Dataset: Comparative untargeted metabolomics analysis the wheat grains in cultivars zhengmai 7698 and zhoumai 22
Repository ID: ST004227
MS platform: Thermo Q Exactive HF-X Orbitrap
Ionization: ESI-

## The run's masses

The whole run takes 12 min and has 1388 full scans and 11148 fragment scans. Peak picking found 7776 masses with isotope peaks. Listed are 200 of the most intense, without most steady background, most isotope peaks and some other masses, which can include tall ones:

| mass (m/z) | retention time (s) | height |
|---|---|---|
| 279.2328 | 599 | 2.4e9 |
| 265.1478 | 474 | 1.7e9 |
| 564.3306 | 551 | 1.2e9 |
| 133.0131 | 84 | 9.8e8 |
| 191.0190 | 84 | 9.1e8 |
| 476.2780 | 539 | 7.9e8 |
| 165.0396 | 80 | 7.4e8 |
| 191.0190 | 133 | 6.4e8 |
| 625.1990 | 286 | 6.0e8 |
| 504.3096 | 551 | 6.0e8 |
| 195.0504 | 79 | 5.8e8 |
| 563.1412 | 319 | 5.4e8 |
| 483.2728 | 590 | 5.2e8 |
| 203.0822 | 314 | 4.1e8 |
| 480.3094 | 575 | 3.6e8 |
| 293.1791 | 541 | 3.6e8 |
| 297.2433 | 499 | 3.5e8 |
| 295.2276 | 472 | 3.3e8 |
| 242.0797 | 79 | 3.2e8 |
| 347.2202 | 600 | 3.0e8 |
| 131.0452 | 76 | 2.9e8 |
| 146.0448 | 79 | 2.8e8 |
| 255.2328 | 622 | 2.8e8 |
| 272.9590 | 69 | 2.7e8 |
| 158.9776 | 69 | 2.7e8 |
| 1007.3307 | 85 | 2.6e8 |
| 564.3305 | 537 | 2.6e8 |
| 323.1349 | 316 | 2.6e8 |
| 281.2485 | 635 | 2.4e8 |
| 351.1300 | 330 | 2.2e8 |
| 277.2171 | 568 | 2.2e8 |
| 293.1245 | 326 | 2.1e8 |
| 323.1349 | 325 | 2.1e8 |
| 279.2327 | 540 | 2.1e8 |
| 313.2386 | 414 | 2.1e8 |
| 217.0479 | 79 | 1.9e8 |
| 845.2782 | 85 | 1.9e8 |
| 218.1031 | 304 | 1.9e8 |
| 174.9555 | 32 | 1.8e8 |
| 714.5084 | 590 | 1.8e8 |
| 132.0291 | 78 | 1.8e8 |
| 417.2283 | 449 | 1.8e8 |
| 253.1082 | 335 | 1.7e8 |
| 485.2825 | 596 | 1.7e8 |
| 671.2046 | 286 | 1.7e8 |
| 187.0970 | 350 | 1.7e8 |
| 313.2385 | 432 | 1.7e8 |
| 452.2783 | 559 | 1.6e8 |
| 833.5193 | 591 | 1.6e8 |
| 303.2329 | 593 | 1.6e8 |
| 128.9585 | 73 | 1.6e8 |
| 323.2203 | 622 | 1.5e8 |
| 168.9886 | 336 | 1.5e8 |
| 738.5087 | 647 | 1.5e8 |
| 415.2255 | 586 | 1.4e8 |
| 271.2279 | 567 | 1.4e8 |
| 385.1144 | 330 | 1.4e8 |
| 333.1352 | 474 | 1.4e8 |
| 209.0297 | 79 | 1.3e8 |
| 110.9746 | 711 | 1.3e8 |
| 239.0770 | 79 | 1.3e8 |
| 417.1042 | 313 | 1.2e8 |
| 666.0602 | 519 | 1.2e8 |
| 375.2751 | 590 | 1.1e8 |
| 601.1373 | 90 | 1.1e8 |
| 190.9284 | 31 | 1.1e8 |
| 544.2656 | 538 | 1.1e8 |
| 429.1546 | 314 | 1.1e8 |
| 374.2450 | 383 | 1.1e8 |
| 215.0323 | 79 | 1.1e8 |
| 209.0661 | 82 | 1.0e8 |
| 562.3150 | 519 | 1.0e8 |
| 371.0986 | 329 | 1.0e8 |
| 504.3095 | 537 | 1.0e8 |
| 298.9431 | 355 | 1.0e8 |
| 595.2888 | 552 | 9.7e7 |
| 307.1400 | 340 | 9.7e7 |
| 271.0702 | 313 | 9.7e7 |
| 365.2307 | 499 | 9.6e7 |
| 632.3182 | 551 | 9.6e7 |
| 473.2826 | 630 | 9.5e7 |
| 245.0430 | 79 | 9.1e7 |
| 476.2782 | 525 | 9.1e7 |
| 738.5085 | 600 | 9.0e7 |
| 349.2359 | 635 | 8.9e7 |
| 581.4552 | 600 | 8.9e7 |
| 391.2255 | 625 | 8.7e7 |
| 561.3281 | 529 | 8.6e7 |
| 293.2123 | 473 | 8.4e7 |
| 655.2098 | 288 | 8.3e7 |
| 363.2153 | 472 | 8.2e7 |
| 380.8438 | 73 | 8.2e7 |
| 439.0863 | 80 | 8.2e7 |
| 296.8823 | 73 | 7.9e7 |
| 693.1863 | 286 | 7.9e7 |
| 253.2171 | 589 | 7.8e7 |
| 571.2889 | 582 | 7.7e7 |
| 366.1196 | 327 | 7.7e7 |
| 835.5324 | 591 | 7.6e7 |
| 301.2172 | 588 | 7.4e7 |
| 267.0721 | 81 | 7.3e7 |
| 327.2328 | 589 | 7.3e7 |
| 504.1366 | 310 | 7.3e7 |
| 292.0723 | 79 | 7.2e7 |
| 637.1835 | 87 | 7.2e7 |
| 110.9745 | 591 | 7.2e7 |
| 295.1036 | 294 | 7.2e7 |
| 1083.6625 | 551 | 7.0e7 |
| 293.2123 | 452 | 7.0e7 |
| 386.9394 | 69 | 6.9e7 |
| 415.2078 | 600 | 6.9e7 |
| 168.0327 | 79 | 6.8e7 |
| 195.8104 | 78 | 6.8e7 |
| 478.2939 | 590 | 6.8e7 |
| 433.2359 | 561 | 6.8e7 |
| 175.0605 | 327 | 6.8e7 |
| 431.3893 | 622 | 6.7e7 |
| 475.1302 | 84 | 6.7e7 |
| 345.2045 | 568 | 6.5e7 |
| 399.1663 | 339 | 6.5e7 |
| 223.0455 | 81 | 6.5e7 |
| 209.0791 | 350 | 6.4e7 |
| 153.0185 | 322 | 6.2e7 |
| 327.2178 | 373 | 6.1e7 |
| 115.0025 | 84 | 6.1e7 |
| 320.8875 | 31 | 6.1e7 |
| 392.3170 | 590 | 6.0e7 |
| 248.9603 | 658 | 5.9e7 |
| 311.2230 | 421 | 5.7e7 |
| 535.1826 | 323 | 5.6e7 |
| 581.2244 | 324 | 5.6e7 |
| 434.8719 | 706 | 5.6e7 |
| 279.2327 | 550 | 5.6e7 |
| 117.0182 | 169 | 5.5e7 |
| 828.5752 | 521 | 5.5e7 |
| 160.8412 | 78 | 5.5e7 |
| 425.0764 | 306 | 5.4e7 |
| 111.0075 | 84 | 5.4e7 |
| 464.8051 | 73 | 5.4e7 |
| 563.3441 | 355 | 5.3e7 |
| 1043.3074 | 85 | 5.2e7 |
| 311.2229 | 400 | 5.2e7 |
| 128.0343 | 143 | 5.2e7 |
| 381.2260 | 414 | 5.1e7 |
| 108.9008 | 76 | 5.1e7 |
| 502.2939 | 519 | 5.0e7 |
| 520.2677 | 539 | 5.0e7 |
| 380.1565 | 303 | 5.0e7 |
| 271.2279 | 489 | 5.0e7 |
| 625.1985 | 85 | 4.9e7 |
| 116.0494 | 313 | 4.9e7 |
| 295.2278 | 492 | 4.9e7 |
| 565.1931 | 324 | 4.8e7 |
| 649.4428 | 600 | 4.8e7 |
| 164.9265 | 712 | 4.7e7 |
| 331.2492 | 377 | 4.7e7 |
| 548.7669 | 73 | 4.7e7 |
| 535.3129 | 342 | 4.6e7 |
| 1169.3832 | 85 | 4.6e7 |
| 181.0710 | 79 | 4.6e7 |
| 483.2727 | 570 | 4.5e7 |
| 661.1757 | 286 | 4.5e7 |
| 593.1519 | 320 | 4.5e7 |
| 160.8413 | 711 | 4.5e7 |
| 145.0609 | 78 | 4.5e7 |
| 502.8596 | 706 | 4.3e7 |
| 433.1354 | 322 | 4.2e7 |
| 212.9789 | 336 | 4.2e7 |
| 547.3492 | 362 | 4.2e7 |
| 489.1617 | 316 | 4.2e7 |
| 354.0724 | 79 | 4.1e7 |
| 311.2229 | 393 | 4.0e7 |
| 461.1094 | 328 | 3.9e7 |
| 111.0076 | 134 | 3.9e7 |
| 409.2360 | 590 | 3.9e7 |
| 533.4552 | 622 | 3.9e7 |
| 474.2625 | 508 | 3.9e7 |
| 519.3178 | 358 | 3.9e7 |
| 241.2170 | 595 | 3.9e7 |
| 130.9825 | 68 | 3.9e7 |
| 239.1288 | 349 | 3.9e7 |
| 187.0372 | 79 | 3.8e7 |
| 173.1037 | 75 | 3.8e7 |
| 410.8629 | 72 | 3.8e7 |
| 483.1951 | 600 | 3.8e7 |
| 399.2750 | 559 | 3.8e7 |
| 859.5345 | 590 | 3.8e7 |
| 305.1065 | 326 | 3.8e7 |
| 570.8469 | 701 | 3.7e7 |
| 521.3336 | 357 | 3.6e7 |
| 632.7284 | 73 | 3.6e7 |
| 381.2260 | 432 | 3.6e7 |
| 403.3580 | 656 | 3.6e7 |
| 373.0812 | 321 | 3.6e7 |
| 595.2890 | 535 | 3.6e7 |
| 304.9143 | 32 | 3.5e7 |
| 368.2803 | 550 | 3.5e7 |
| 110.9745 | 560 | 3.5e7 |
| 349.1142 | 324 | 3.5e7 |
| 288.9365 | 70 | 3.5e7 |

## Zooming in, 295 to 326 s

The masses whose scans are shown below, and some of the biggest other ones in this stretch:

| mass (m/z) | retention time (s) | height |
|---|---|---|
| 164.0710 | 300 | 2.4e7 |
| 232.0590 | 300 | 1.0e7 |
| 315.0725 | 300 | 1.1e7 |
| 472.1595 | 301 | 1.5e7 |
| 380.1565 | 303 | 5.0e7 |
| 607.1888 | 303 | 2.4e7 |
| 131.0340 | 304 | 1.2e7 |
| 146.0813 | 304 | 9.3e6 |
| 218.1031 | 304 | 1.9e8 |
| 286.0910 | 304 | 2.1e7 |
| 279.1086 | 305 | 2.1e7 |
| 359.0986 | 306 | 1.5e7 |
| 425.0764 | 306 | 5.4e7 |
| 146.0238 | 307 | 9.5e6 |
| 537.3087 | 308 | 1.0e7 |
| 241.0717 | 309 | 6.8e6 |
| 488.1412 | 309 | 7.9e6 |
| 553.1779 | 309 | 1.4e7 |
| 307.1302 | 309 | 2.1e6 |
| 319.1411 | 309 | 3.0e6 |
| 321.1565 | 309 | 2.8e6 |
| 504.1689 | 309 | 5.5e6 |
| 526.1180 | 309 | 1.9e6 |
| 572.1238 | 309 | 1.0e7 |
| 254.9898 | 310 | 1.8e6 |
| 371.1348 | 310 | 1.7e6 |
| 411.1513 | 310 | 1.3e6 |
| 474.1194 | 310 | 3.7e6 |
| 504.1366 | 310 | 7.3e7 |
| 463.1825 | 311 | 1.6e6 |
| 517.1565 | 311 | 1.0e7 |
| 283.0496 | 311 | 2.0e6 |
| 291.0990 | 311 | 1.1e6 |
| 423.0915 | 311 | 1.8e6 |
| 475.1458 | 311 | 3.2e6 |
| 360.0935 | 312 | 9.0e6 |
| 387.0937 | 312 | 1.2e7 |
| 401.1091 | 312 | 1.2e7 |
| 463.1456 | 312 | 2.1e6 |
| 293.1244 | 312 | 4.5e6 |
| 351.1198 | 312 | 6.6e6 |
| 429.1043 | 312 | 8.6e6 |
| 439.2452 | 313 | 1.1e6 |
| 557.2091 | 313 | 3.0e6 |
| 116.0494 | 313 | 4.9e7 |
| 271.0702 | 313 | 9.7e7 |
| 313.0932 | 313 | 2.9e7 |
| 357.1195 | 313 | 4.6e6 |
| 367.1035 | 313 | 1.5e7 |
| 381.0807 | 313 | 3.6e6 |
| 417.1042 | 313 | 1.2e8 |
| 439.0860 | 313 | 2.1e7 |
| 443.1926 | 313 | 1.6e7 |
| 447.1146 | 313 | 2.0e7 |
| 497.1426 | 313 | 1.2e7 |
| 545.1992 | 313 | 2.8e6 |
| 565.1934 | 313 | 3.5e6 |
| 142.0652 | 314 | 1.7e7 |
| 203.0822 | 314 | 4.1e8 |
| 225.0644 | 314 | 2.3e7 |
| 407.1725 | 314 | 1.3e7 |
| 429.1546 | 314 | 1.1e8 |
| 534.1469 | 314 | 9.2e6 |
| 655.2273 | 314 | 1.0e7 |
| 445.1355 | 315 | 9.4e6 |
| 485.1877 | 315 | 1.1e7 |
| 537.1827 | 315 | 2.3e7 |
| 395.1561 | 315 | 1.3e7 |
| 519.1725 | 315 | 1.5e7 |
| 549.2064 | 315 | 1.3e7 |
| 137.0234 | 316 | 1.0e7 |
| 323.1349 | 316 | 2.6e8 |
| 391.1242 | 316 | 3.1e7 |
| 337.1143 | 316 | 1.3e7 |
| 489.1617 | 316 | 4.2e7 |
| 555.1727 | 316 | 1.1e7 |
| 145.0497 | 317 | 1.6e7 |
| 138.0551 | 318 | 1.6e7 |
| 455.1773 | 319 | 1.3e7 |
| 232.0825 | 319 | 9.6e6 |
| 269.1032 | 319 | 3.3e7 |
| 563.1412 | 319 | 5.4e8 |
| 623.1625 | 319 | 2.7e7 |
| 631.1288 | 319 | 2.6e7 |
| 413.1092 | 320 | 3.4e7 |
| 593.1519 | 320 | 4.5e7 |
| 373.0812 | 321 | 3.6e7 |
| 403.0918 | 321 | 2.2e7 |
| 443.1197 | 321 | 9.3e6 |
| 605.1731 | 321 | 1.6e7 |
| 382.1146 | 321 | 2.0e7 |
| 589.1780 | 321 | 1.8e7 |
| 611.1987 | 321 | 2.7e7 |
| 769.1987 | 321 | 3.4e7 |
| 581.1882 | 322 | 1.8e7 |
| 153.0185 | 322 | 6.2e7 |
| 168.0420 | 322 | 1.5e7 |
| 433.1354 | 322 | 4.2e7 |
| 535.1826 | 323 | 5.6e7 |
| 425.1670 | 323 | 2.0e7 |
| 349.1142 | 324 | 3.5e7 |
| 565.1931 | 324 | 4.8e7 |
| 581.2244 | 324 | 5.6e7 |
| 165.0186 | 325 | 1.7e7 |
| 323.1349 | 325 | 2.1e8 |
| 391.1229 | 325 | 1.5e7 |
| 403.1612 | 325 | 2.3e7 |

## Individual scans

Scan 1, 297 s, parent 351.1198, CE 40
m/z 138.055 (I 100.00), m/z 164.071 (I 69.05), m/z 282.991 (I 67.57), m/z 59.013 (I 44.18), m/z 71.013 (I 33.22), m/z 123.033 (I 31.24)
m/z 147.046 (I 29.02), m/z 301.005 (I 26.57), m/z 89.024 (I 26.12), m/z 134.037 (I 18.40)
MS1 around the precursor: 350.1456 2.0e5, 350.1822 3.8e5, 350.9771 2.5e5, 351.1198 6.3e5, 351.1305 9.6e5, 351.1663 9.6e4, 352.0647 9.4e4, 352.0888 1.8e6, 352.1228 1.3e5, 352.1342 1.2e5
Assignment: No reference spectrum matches. Formula: undetermined. The spectrum may be mixed.

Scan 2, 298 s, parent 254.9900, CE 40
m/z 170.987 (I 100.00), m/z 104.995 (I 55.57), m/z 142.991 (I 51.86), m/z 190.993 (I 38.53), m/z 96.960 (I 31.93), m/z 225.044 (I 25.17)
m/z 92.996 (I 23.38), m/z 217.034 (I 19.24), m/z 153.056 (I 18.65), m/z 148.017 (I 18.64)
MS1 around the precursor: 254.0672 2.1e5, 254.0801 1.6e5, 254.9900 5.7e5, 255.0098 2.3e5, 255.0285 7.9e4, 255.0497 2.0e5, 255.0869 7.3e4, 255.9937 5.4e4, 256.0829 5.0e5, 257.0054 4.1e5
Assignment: Best ion formula, uncertain: C6H2F7O3-. This scan alone may not settle the call. (p = 0.84) The spectrum may be mixed.
Annotated peaks: 92.996 C3F3- | 104.995 C4F3- | 142.991 C4F5- | 190.993 C5HF6O-

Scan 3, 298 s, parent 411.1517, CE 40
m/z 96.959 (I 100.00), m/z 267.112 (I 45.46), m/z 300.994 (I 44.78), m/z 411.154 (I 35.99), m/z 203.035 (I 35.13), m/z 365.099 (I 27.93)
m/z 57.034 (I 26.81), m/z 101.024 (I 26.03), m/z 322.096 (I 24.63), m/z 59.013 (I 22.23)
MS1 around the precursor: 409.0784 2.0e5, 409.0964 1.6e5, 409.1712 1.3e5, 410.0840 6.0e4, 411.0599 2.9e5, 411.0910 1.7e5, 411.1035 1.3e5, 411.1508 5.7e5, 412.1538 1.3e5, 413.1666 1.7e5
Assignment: Best ion formula, uncertain: C16H27O12-. This scan alone may not settle the call. The spectrum may be mixed.

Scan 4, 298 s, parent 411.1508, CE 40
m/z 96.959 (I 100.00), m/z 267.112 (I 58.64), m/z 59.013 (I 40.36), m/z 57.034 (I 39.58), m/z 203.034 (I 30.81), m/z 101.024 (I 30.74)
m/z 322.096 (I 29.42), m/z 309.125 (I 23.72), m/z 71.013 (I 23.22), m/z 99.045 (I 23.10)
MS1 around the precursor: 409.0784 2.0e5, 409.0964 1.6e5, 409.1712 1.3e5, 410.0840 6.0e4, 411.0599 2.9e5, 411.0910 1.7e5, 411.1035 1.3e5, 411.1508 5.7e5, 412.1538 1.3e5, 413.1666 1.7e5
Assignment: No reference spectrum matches. Formula: undetermined. The spectrum may be mixed.

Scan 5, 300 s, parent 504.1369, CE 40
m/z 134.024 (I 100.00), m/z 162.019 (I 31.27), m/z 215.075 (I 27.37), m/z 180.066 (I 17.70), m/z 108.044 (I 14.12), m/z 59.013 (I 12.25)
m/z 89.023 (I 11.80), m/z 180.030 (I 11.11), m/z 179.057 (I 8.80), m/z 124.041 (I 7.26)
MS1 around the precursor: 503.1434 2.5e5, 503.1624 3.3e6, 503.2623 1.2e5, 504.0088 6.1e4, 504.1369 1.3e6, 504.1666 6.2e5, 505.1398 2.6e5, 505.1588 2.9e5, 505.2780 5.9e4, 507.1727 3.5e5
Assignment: DIBOA + O-Hex-Hex, O=C1C(OC2OC(CO)C(OC3OC(CO)C(O)C(O)C3O)C(O)C2O)Oc2ccccc2N1O or a close isomer (C20H27NO14, [M-H]-). (p = 0.95). Class: Benzoxazines.
Candidates for C20H27NO14 [M-H]-, with the chance of each: 0.13 DIBOA + O-Hex-Hex, O=C1C(OC2OC(CO)C(OC3OC(CO)C(O)C(O)C3O)C(O)C2O)Oc2ccccc2N1O | 0.06 O=C1C(OC2OC(CO)C(O)C(OC3OC(CO)C(O)C(O)C3O)C2O)Oc2ccccc2N1O (in silico) | 0.81 none of these
Annotated peaks: 59.013 C2H3O2- | 89.023 C3H5O3- | 108.044 C6H6NO- | 124.041 C6H6NO2- | 134.024 C7H4NO2- | 180.030 C8H6NO4- | 180.066 C9H10NO3- | 215.075 C6H15O8-

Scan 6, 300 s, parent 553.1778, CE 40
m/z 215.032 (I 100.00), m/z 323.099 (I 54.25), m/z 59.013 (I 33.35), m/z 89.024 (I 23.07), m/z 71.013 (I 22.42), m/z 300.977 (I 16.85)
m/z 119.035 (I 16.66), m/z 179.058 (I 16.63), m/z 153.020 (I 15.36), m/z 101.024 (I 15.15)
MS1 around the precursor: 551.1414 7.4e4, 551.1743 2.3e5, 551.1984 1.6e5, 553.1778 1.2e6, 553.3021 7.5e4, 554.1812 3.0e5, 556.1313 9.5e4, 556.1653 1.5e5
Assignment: Best ion formula, uncertain: C22H33O16-. This ion alone may not settle the call.

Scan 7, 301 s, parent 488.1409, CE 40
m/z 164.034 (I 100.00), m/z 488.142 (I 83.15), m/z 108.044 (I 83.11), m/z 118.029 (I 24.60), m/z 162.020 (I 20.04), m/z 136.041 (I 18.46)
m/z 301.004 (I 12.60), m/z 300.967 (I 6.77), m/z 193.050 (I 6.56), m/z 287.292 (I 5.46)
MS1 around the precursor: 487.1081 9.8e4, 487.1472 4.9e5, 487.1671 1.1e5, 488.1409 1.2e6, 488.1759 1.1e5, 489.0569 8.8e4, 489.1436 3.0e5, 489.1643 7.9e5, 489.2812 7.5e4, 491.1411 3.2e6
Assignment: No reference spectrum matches. Formula: undetermined. Mass differences fit C12H20O10 to 164.034.

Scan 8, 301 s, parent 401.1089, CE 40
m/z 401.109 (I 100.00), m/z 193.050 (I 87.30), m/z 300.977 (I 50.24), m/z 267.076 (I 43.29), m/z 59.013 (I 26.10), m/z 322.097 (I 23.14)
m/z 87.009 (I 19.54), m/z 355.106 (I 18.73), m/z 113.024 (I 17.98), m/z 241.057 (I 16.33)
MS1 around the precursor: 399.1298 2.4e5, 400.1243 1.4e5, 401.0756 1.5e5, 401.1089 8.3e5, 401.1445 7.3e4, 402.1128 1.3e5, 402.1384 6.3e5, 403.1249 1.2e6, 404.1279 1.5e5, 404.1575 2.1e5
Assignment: Best ion formula, uncertain: C17H21O11-.

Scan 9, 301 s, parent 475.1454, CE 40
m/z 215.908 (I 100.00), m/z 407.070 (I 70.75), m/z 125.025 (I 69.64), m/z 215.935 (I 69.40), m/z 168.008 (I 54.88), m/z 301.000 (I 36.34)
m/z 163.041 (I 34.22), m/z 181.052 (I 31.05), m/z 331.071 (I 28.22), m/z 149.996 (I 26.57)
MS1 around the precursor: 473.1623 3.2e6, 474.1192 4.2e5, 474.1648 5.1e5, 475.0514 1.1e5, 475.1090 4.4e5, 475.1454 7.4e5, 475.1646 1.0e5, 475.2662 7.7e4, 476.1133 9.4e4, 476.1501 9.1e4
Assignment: Best ion formula, uncertain: C20H27O13-. This scan alone may not settle the call.

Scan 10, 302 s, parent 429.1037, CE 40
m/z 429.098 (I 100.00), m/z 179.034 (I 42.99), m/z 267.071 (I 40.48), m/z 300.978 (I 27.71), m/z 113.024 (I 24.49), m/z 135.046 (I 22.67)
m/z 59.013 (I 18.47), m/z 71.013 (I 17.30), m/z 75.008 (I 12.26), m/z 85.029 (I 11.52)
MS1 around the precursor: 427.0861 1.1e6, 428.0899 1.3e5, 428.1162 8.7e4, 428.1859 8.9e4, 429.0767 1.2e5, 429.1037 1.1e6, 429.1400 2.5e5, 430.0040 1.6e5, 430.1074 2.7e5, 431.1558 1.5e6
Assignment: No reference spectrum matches. Formula: undetermined.

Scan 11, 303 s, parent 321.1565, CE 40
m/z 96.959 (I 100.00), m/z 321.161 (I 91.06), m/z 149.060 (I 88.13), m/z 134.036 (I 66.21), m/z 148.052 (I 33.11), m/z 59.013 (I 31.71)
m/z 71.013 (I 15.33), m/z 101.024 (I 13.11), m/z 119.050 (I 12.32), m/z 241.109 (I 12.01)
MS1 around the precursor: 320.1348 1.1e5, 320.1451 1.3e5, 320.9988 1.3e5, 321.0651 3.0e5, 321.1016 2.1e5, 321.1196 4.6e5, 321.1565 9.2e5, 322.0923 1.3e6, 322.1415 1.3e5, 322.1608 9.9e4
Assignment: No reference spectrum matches. Formula: undetermined. The spectrum may be mixed.

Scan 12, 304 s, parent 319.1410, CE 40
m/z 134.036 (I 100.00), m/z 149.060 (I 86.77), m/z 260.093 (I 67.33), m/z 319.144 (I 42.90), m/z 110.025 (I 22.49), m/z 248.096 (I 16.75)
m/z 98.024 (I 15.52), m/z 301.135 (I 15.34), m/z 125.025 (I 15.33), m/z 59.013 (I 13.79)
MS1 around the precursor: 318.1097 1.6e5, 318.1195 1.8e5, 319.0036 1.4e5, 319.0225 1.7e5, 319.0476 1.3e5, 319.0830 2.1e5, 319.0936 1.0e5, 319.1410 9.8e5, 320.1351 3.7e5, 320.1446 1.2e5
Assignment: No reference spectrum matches. Formula: undetermined. The spectrum may be mixed.

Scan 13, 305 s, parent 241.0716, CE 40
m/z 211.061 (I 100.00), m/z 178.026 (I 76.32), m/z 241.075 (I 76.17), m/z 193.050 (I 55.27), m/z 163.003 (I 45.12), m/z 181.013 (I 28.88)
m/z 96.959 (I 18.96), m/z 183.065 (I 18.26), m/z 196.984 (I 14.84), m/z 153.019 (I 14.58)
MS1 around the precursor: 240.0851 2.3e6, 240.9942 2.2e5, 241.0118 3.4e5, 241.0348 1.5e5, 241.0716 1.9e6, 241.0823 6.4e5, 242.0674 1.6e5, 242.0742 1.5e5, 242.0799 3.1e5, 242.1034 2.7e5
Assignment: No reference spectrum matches. Formula: undetermined. Mass differences fit CH2O to 211.061.

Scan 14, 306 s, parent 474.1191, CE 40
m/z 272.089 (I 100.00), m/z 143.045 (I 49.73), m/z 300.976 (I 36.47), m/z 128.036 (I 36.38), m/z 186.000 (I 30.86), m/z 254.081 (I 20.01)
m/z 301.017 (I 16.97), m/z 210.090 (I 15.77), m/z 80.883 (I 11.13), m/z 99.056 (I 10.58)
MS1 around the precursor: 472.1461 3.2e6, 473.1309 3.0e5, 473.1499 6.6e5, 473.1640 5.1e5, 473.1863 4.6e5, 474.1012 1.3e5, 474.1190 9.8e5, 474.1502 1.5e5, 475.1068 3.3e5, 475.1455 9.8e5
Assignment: Best ion formula, uncertain: C18H24N3O10S-. (p = 0.64).
Candidates for C18H25N3O10S [M-H]-, with the chance of each: 0.14 NC(CCC(=O)NC(CSc1cc(CCOO)cc(O)c1O)C(=O)NCC(=O)O)C(=O)O (in silico) | 0.86 none of these
Annotated peaks: 99.056 C4H7N2O- | 143.045 C5H7N2O3- | 210.090 C6H16N3O3S- | 272.089 C12H16O7-• | 300.976 C9H5N2O8S-

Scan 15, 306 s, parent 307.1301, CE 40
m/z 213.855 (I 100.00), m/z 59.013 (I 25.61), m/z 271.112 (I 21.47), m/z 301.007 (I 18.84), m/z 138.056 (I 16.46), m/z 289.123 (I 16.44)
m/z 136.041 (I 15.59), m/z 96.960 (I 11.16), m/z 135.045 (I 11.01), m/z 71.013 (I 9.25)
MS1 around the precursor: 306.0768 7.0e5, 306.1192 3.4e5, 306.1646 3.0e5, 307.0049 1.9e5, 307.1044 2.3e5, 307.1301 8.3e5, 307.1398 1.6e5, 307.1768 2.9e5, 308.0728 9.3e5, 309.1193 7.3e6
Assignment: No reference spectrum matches. Formula: undetermined. The spectrum may be mixed.

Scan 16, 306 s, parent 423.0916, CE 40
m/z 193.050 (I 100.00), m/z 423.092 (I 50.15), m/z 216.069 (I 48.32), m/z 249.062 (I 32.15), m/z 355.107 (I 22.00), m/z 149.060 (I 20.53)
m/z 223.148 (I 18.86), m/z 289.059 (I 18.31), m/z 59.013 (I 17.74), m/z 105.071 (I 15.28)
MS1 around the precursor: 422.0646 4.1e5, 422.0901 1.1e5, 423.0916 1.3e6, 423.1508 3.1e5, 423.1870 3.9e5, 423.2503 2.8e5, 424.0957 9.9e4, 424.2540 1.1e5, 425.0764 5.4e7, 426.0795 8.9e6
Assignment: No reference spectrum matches. Formula: undetermined.

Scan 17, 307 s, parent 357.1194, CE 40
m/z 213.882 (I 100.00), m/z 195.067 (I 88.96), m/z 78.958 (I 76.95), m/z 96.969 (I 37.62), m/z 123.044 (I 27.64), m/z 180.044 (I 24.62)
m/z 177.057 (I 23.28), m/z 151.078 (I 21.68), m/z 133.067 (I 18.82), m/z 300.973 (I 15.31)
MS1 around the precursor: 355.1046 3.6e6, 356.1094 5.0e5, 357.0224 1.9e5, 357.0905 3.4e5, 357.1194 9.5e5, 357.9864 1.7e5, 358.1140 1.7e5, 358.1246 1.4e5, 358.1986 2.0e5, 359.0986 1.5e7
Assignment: Likely formula C16H22O9 ([M-H]-, ion C16H21O9-).

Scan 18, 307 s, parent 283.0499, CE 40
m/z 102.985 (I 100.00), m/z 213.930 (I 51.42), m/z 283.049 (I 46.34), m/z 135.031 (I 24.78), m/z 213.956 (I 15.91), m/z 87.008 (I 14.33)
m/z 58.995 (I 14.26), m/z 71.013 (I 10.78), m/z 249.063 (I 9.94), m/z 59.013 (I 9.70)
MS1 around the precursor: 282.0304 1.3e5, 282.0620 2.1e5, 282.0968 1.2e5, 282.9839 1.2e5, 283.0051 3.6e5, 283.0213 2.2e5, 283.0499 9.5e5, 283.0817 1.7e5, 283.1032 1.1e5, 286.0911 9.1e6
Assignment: Composition C9H15O8S-; not identified further. This scan alone may not settle the call. (p = 0.96) The spectrum may be mixed.
Annotated peaks: 58.995 C2H3S- | 59.013 C2H3O2- | 71.013 C3H3O2- | 87.008 C3H3O3- | 102.985 C3H3O2S- | 283.049 C9H15O8S- precursor

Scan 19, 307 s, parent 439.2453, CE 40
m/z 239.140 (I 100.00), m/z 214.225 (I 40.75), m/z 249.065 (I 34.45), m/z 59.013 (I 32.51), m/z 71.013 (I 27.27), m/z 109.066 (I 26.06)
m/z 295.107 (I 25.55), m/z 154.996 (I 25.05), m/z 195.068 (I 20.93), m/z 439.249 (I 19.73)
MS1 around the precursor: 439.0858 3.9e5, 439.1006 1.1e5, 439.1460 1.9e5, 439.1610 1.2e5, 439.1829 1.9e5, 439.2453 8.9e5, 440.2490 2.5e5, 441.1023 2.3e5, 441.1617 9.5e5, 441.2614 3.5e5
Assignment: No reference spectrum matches. Formula: undetermined. The spectrum may be mixed.

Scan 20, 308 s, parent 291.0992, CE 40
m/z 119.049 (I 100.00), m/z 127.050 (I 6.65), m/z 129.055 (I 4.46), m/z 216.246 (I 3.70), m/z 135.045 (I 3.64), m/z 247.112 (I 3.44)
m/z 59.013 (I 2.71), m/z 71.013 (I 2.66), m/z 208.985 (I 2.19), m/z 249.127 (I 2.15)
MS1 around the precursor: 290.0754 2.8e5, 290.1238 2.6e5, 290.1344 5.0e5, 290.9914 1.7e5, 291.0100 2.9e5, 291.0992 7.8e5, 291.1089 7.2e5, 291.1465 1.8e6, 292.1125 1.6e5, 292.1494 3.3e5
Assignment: Best ion formula, uncertain: C14H15N2O5-. This ion alone may not settle the call. (p = 0.72) The spectrum may be mixed.
Annotated peaks: 119.049 C8H7O- | 127.050 C5H7N2O2- | 129.055 C6H9O3-

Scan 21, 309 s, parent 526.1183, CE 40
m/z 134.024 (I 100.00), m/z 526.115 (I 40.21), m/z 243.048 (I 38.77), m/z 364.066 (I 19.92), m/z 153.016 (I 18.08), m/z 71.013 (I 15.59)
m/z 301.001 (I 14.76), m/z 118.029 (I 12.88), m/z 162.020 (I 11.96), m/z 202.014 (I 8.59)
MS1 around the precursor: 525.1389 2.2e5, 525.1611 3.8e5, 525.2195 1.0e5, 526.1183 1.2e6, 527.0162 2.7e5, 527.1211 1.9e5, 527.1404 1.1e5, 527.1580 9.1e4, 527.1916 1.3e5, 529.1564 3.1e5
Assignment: Appears at about the same time as scan 5, and together they fit one molecule, C20H27NO14, as [M-H]- there and [M+Na-2H]- here. [M+Na-2H]- of C20H27NO14; probably DIBOA + O-Hex-Hex, O=C1C(OC2OC(CO)C(OC3OC(CO)C(O)C(O)C3O)C(O)C2O)Oc2ccccc2N1O or a near isomer. (p = 0.90). Class: Benzoxazines. This ion alone may not settle the call.
Annotated peaks: 71.013 C3H3O2- | 118.029 C7H4NO- | 134.024 C7H4NO2- | 153.016 C5H6NaO4- | 364.066 C16H14NO9- | 526.115 C20H25NNaO14- precursor

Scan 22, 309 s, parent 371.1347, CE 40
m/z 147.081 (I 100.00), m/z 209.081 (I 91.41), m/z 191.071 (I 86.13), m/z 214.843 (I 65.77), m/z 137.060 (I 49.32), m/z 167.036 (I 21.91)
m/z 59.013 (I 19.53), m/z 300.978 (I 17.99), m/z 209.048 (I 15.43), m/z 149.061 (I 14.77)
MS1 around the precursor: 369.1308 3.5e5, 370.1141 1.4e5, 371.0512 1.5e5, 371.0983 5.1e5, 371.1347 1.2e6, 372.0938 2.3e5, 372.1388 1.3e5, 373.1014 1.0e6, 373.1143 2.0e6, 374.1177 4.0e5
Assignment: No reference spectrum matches. Formula: undetermined. Mass differences fit C6H10O5 to 209.081, C6H12O6 to 191.071.

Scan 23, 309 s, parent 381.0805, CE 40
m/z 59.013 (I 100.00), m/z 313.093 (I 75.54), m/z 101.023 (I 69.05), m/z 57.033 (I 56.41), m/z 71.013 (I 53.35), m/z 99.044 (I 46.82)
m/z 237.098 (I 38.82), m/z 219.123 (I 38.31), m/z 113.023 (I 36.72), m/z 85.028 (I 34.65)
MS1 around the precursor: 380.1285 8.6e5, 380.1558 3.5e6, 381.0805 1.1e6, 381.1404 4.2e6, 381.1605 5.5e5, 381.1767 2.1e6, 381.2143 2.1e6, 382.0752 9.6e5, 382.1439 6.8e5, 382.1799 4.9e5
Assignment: Best ion formula, uncertain: C15H18NaO10-. This ion alone may not settle the call. (p = 0.90) The spectrum may be mixed.
Annotated peaks: 57.033 C3H5O- | 59.013 C2H3O2- | 71.013 C3H3O2- | 85.028 C4H5O2- | 99.044 C5H7O2- | 101.023 C4H5O3- | 113.023 C5H5O3-

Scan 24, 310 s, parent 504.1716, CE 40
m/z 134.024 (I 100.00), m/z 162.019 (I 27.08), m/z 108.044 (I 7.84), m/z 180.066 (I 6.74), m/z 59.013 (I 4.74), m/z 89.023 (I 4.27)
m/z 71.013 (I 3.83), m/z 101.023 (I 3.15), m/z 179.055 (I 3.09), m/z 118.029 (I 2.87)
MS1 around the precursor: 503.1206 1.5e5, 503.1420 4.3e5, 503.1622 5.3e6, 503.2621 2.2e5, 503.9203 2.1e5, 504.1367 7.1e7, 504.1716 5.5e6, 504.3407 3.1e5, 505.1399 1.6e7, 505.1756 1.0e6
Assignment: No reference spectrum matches. Formula: undetermined. The spectrum may be mixed.

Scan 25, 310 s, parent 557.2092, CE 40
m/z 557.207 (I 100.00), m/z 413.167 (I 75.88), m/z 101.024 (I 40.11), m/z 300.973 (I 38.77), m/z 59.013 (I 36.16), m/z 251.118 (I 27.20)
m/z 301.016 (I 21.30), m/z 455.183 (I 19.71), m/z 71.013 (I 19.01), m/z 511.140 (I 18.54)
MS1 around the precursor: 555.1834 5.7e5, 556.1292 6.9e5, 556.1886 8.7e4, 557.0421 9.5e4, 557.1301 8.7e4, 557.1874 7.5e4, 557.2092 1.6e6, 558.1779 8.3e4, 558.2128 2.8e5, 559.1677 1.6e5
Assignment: Composition C22H37O16-; not identified further. This scan alone may not settle the call.

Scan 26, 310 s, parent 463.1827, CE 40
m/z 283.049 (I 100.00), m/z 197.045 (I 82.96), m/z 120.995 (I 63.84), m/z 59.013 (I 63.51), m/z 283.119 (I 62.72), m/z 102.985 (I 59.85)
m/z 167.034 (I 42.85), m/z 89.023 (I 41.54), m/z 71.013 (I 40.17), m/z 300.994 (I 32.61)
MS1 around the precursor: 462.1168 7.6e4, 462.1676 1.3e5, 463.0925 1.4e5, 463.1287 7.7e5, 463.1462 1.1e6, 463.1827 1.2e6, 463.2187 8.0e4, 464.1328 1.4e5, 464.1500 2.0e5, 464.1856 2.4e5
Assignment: Best ion formula, uncertain: C20H31O12-. The spectrum may be mixed.

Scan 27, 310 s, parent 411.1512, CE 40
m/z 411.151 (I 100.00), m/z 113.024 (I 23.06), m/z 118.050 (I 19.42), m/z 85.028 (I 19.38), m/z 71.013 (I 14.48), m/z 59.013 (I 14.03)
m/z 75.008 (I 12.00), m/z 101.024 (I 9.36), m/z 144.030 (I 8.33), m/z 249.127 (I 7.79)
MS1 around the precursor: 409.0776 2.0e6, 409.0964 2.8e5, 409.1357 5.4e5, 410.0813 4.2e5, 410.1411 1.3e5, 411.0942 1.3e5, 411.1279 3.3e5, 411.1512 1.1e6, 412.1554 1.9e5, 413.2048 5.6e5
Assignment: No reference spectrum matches. Formula: undetermined.

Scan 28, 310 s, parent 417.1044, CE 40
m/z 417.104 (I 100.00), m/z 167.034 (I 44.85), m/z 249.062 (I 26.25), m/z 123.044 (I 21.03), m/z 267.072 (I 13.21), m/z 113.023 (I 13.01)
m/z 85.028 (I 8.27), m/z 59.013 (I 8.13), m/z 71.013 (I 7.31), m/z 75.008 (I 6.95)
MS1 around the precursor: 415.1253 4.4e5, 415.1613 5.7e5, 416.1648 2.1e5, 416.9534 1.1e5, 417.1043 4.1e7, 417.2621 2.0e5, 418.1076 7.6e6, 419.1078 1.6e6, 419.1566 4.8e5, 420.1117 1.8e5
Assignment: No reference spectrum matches. Formula: undetermined.

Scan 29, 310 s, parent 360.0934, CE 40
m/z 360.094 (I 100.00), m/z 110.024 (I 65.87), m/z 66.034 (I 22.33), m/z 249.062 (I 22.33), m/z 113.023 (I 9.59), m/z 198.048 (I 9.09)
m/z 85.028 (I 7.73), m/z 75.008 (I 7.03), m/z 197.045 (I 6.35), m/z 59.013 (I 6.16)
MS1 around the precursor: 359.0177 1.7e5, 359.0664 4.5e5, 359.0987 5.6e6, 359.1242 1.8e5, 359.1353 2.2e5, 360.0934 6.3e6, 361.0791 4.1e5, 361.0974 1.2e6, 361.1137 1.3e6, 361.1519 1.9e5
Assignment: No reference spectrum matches. Formula: undetermined.

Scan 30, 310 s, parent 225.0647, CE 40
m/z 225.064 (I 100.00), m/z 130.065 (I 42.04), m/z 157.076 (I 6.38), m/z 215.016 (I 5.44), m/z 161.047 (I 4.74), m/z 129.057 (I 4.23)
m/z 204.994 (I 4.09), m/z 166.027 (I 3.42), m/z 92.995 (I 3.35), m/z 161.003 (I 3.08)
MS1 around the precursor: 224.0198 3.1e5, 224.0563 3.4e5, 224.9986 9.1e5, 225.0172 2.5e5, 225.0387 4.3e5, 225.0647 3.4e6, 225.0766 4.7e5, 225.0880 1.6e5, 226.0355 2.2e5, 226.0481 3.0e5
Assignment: [M+Na-2H]- of C11H12N2O2, probably Tryptophan, NC(Cc1c[nH]c2ccccc12)C(=O)O. (p = 0.86). Class: Indoles and derivatives. This ion alone may not settle the call.
Annotated peaks: 92.995 C3H2NaO2- | 129.057 C9H7N-• | 130.065 C9H8N- | 157.076 C10H9N2- | 161.047 C9H7NO2-• | 166.027 C9H5NNaO- | 225.064 C11H10N2NaO2- precursor

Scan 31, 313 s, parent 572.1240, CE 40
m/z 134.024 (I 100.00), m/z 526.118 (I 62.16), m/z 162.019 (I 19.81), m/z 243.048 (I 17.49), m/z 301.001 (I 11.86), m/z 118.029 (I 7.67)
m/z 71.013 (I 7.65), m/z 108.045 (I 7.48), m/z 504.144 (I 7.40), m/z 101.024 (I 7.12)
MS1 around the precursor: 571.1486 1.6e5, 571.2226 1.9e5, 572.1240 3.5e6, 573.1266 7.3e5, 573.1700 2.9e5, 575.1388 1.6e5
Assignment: This mass peaks at the same time as that of scan 5, and the two masses fit one molecule, C20H27NO14, as [M-H]- there and [M-H+HCOONa]- here. So this ion is probably C21H27NNaO16-.
Annotated peaks: 71.013 C3H3O2- | 101.024 C4H5O3- | 108.045 C6H6NO- | 118.029 C7H4NO- | 134.024 C7H4NO2-

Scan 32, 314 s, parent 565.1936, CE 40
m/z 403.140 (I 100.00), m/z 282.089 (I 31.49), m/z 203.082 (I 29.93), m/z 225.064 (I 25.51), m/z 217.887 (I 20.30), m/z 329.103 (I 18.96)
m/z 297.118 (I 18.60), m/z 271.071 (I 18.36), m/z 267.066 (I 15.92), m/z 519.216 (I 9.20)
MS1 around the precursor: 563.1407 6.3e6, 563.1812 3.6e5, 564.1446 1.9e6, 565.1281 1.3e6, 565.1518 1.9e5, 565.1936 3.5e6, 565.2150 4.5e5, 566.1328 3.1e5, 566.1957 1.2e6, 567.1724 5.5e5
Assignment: Composition C27H33O13-; not identified further. This scan alone may not settle the call.

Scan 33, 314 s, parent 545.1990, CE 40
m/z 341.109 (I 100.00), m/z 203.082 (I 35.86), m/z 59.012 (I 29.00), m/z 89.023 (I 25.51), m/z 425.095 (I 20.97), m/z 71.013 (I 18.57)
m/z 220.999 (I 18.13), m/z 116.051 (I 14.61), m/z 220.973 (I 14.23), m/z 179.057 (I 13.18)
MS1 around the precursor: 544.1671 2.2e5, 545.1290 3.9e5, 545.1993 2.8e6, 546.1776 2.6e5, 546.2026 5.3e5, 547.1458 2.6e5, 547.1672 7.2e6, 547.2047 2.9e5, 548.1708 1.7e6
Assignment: Best ion formula, uncertain: C23H33N2O13-. This ion alone may not settle the call. (p = 0.70).
Annotated peaks: 59.012 C2H3O2- | 71.013 C3H3O2- | 89.023 C3H5O3- | 116.051 C8H6N- | 179.057 C9H9NO3-• | 203.082 C11H11N2O2- | 341.109 C15H19NO8-•

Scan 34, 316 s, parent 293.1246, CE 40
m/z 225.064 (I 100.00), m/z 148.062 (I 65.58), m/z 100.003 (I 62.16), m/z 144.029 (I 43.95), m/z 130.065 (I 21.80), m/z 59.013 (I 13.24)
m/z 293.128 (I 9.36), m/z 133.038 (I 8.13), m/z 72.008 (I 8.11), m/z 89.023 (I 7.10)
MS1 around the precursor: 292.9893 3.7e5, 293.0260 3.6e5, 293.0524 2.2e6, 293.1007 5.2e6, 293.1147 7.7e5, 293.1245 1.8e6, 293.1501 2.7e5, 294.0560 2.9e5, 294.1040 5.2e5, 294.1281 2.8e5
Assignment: Composition C12H21O8-; not identified further. This scan alone may not settle the call. Much of the strong signal is not assigned to this ion. The spectrum may be mixed.

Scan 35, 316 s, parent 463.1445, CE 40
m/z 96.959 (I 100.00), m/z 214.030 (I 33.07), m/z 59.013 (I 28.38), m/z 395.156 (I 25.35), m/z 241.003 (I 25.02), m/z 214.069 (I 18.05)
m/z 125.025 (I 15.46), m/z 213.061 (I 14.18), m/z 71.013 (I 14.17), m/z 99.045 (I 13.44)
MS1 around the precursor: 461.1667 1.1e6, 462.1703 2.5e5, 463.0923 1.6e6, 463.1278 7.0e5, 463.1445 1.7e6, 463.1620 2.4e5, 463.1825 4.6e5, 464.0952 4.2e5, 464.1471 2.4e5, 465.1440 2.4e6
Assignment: Best ion formula, uncertain: C19H27O13-. This scan alone may not settle the call. The spectrum may be mixed.

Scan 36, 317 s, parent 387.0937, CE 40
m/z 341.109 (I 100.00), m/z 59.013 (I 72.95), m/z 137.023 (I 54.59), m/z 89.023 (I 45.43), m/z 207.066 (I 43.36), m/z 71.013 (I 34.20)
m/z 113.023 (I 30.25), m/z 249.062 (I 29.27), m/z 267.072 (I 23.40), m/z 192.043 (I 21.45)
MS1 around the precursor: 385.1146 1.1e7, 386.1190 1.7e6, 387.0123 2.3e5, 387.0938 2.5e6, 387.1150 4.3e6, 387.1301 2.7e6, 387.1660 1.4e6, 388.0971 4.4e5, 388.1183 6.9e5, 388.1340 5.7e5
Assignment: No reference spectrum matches. Formula: undetermined. The spectrum may be mixed.

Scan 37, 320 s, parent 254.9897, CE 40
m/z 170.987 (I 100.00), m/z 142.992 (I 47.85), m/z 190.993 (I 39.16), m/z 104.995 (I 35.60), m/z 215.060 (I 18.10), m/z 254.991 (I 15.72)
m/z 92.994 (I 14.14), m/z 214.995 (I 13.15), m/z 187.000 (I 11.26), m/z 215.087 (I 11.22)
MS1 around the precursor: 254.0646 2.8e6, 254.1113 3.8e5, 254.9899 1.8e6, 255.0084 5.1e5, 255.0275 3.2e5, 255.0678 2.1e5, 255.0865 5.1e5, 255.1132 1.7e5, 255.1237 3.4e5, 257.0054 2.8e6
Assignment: Composition C6H2F7O3-; not identified further. (p = 0.97).
Annotated peaks: 92.994 C3F3- | 104.995 C4F3- | 142.992 C4F5- | 190.993 C5HF6O- | 254.991 C6H2F7O3- precursor

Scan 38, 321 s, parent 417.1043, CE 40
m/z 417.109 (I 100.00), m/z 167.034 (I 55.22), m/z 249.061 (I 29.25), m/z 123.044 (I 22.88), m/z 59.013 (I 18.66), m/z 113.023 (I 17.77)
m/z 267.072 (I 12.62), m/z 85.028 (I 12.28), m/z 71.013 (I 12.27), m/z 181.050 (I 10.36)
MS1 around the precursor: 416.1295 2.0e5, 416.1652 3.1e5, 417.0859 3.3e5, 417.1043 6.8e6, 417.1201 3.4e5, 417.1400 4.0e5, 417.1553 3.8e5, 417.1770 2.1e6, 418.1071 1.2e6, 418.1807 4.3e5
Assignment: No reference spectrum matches. Formula: undetermined.

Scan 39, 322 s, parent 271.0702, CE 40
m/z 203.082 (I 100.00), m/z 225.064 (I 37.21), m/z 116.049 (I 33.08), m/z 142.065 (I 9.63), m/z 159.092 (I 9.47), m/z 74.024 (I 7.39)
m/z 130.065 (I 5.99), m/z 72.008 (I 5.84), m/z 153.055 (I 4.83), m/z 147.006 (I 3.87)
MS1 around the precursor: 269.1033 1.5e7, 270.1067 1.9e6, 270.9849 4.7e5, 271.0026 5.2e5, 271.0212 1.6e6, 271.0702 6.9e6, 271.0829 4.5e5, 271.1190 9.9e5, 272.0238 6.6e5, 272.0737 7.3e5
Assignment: Comes out with scan 30, and the two masses fit one molecule, C11H12N2O2, as [M+Na-2H]- there and [M-H+HCOONa]- here. So this ion is probably C12H12N2NaO4-.
Annotated peaks: 72.008 C2H2NO2- | 74.024 C2H4NO2- | 116.049 C8H6N- | 130.065 C9H8N- | 142.065 C10H8N- | 153.055 C8H9O3- | 159.092 C10H11N2- | 203.082 C11H11N2O2-

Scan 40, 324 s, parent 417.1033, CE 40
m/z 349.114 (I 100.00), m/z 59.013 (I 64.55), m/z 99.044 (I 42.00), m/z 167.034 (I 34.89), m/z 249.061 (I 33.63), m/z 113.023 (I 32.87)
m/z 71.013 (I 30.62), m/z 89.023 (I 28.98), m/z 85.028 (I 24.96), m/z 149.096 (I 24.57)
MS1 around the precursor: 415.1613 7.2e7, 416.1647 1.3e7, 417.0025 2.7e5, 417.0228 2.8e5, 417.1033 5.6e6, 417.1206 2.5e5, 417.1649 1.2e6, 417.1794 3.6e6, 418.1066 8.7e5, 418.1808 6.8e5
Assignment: Composition C17H21O12-; not identified further. This scan alone may not settle the call. (p = 0.98).
Annotated peaks: 59.013 C2H3O2- | 71.013 C3H3O2- | 85.028 C4H5O2- | 89.023 C3H5O3- | 99.044 C5H7O2- | 113.023 C5H5O3- | 149.096 C10H13O- | 167.034 C8H7O4-

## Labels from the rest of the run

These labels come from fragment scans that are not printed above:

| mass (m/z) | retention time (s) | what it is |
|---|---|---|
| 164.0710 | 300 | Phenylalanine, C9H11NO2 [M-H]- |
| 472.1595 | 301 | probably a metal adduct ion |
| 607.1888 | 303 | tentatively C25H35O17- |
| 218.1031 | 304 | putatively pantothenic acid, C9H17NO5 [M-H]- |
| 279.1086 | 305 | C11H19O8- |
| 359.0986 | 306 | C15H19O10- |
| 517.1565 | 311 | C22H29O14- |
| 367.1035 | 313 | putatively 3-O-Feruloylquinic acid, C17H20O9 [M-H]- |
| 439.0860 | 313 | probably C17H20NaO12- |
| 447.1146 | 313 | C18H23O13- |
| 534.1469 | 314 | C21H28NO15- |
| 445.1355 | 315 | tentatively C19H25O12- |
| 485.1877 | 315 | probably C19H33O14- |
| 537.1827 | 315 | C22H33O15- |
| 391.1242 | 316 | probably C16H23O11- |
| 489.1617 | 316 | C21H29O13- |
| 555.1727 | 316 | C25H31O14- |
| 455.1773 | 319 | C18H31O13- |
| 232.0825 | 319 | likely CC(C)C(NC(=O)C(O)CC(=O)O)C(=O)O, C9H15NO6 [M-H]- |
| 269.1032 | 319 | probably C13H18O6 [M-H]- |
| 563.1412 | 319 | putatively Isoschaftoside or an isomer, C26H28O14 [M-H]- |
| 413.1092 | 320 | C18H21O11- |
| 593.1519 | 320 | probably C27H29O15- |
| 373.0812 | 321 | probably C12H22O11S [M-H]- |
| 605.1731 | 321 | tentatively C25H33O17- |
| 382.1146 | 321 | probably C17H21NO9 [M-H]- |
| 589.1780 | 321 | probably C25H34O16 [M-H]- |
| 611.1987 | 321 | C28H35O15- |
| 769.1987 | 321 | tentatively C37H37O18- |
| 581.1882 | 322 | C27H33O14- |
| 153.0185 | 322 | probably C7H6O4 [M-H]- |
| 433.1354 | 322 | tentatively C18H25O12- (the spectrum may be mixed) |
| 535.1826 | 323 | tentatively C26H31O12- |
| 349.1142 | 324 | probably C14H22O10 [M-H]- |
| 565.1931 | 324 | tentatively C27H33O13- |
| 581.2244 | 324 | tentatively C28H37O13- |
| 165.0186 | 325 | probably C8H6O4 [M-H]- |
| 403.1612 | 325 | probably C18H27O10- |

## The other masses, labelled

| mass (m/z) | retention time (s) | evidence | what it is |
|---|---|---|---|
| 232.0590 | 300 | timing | probably [M-H+HCOONa]- of the molecule that gives 164.0710 (Phenylalanine) |
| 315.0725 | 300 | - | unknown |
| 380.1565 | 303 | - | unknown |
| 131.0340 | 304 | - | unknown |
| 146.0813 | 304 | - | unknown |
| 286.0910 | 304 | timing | probably [M-H+HCOONa]- of the molecule that gives 218.1031 (putatively pantothenic acid) |
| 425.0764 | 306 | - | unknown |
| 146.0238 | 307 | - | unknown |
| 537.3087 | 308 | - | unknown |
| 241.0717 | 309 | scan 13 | unknown |
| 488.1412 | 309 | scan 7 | unknown |
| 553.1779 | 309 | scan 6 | tentatively C22H33O16- |
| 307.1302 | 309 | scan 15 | unknown |
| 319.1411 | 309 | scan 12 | unknown |
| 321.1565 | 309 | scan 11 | unknown |
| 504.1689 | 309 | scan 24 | unknown |
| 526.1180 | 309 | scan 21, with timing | probably [M+Na-2H]- of the molecule that gives 504.1366 (DIBOA + O-Hex-Hex or an isomer) |
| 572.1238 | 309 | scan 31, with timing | probably [M-H+HCOONa]- of the molecule that gives 504.1366 (DIBOA + O-Hex-Hex or an isomer) |
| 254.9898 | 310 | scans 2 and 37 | tentatively C6H2F7O3- (the spectrum may be mixed) |
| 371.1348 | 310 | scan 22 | unknown |
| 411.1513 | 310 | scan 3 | tentatively C16H27O12- (the spectrum may be mixed) |
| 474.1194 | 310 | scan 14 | tentatively C18H24N3O10S- |
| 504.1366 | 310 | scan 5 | DIBOA + O-Hex-Hex or an isomer, C20H27NO14 [M-H]- |
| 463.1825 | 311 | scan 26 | tentatively C20H31O12- (the spectrum may be mixed) |
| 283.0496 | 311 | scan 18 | probably C9H15O8S- (the spectrum may be mixed) |
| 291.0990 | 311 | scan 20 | tentatively C14H15N2O5- (the spectrum may be mixed) |
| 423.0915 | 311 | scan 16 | unknown |
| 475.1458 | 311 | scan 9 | tentatively C20H27O13- |
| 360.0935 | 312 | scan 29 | unknown |
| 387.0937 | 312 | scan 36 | unknown |
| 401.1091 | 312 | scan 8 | tentatively C17H21O11- |
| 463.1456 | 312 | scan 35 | tentatively C19H27O13- (the spectrum may be mixed) |
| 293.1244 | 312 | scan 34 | probably C12H21O8- (the spectrum may be mixed) |
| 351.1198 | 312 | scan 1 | unknown |
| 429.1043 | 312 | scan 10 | unknown |
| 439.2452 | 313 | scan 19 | unknown |
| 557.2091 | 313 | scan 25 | probably C22H37O16- |
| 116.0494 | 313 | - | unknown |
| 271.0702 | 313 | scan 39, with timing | probably [M-H+HCOONa]- of the molecule that gives 225.0644 (likely Tryptophan) |
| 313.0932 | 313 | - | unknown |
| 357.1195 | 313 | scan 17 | probably C16H22O9 [M-H]- |
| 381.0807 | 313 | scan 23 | tentatively C15H18NaO10- (the spectrum may be mixed) |
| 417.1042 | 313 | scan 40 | probably C17H21O12- |
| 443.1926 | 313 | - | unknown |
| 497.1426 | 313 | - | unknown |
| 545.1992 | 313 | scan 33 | tentatively C23H33N2O13- |
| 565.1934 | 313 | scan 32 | probably C27H33O13- |
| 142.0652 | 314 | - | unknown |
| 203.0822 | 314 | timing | probably [M-H]- of the molecule that gives 225.0644 (likely Tryptophan) |
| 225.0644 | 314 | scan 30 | likely Tryptophan, C11H12N2O2 [M+Na-2H]- |
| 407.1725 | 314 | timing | probably [2M-H]- of the molecule that gives 225.0644 (likely Tryptophan) |
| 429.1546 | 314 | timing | probably [2M+Na-2H]- of the molecule that gives 225.0644 (likely Tryptophan) |
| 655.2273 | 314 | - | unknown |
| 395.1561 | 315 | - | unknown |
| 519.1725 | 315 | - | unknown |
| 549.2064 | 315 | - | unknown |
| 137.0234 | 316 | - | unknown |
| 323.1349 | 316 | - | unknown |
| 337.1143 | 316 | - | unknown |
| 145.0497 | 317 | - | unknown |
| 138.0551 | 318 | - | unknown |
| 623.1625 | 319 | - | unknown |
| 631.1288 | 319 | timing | probably [M-H+HCOONa]- of the molecule that gives 563.1412 (putatively Isoschaftoside or an isomer) |
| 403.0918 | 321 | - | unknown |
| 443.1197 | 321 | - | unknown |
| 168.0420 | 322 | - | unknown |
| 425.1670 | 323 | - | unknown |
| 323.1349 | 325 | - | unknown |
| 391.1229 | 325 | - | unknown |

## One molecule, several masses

- At 300 s, 2 masses probably come from one molecule, Phenylalanine (C9H11NO2): 164.0710 [M-H]- and 232.0590 [M-H+HCOONa]-.
- At 304 s, 2 masses probably come from one molecule, putatively pantothenic acid (C9H17NO5): 218.1031 [M-H]- and 286.0910 [M-H+HCOONa]-.
- At 310 s, 3 masses probably come from one molecule, DIBOA + O-Hex-Hex or an isomer (C20H27NO14): 504.1366 [M-H]-, 526.1180 [M+Na-2H]- and 572.1238 [M-H+HCOONa]-.
- At 314 s, 5 masses probably come from one molecule, likely Tryptophan (C11H12N2O2): 225.0644 [M+Na-2H]-, 203.0822 [M-H]-, 271.0702 [M-H+HCOONa]-, 407.1725 [2M-H]- and 429.1546 [2M+Na-2H]-.
- At 319 s, 2 masses probably come from one molecule, putatively Isoschaftoside or an isomer (C26H28O14): 563.1412 [M-H]- and 631.1288 [M-H+HCOONa]-.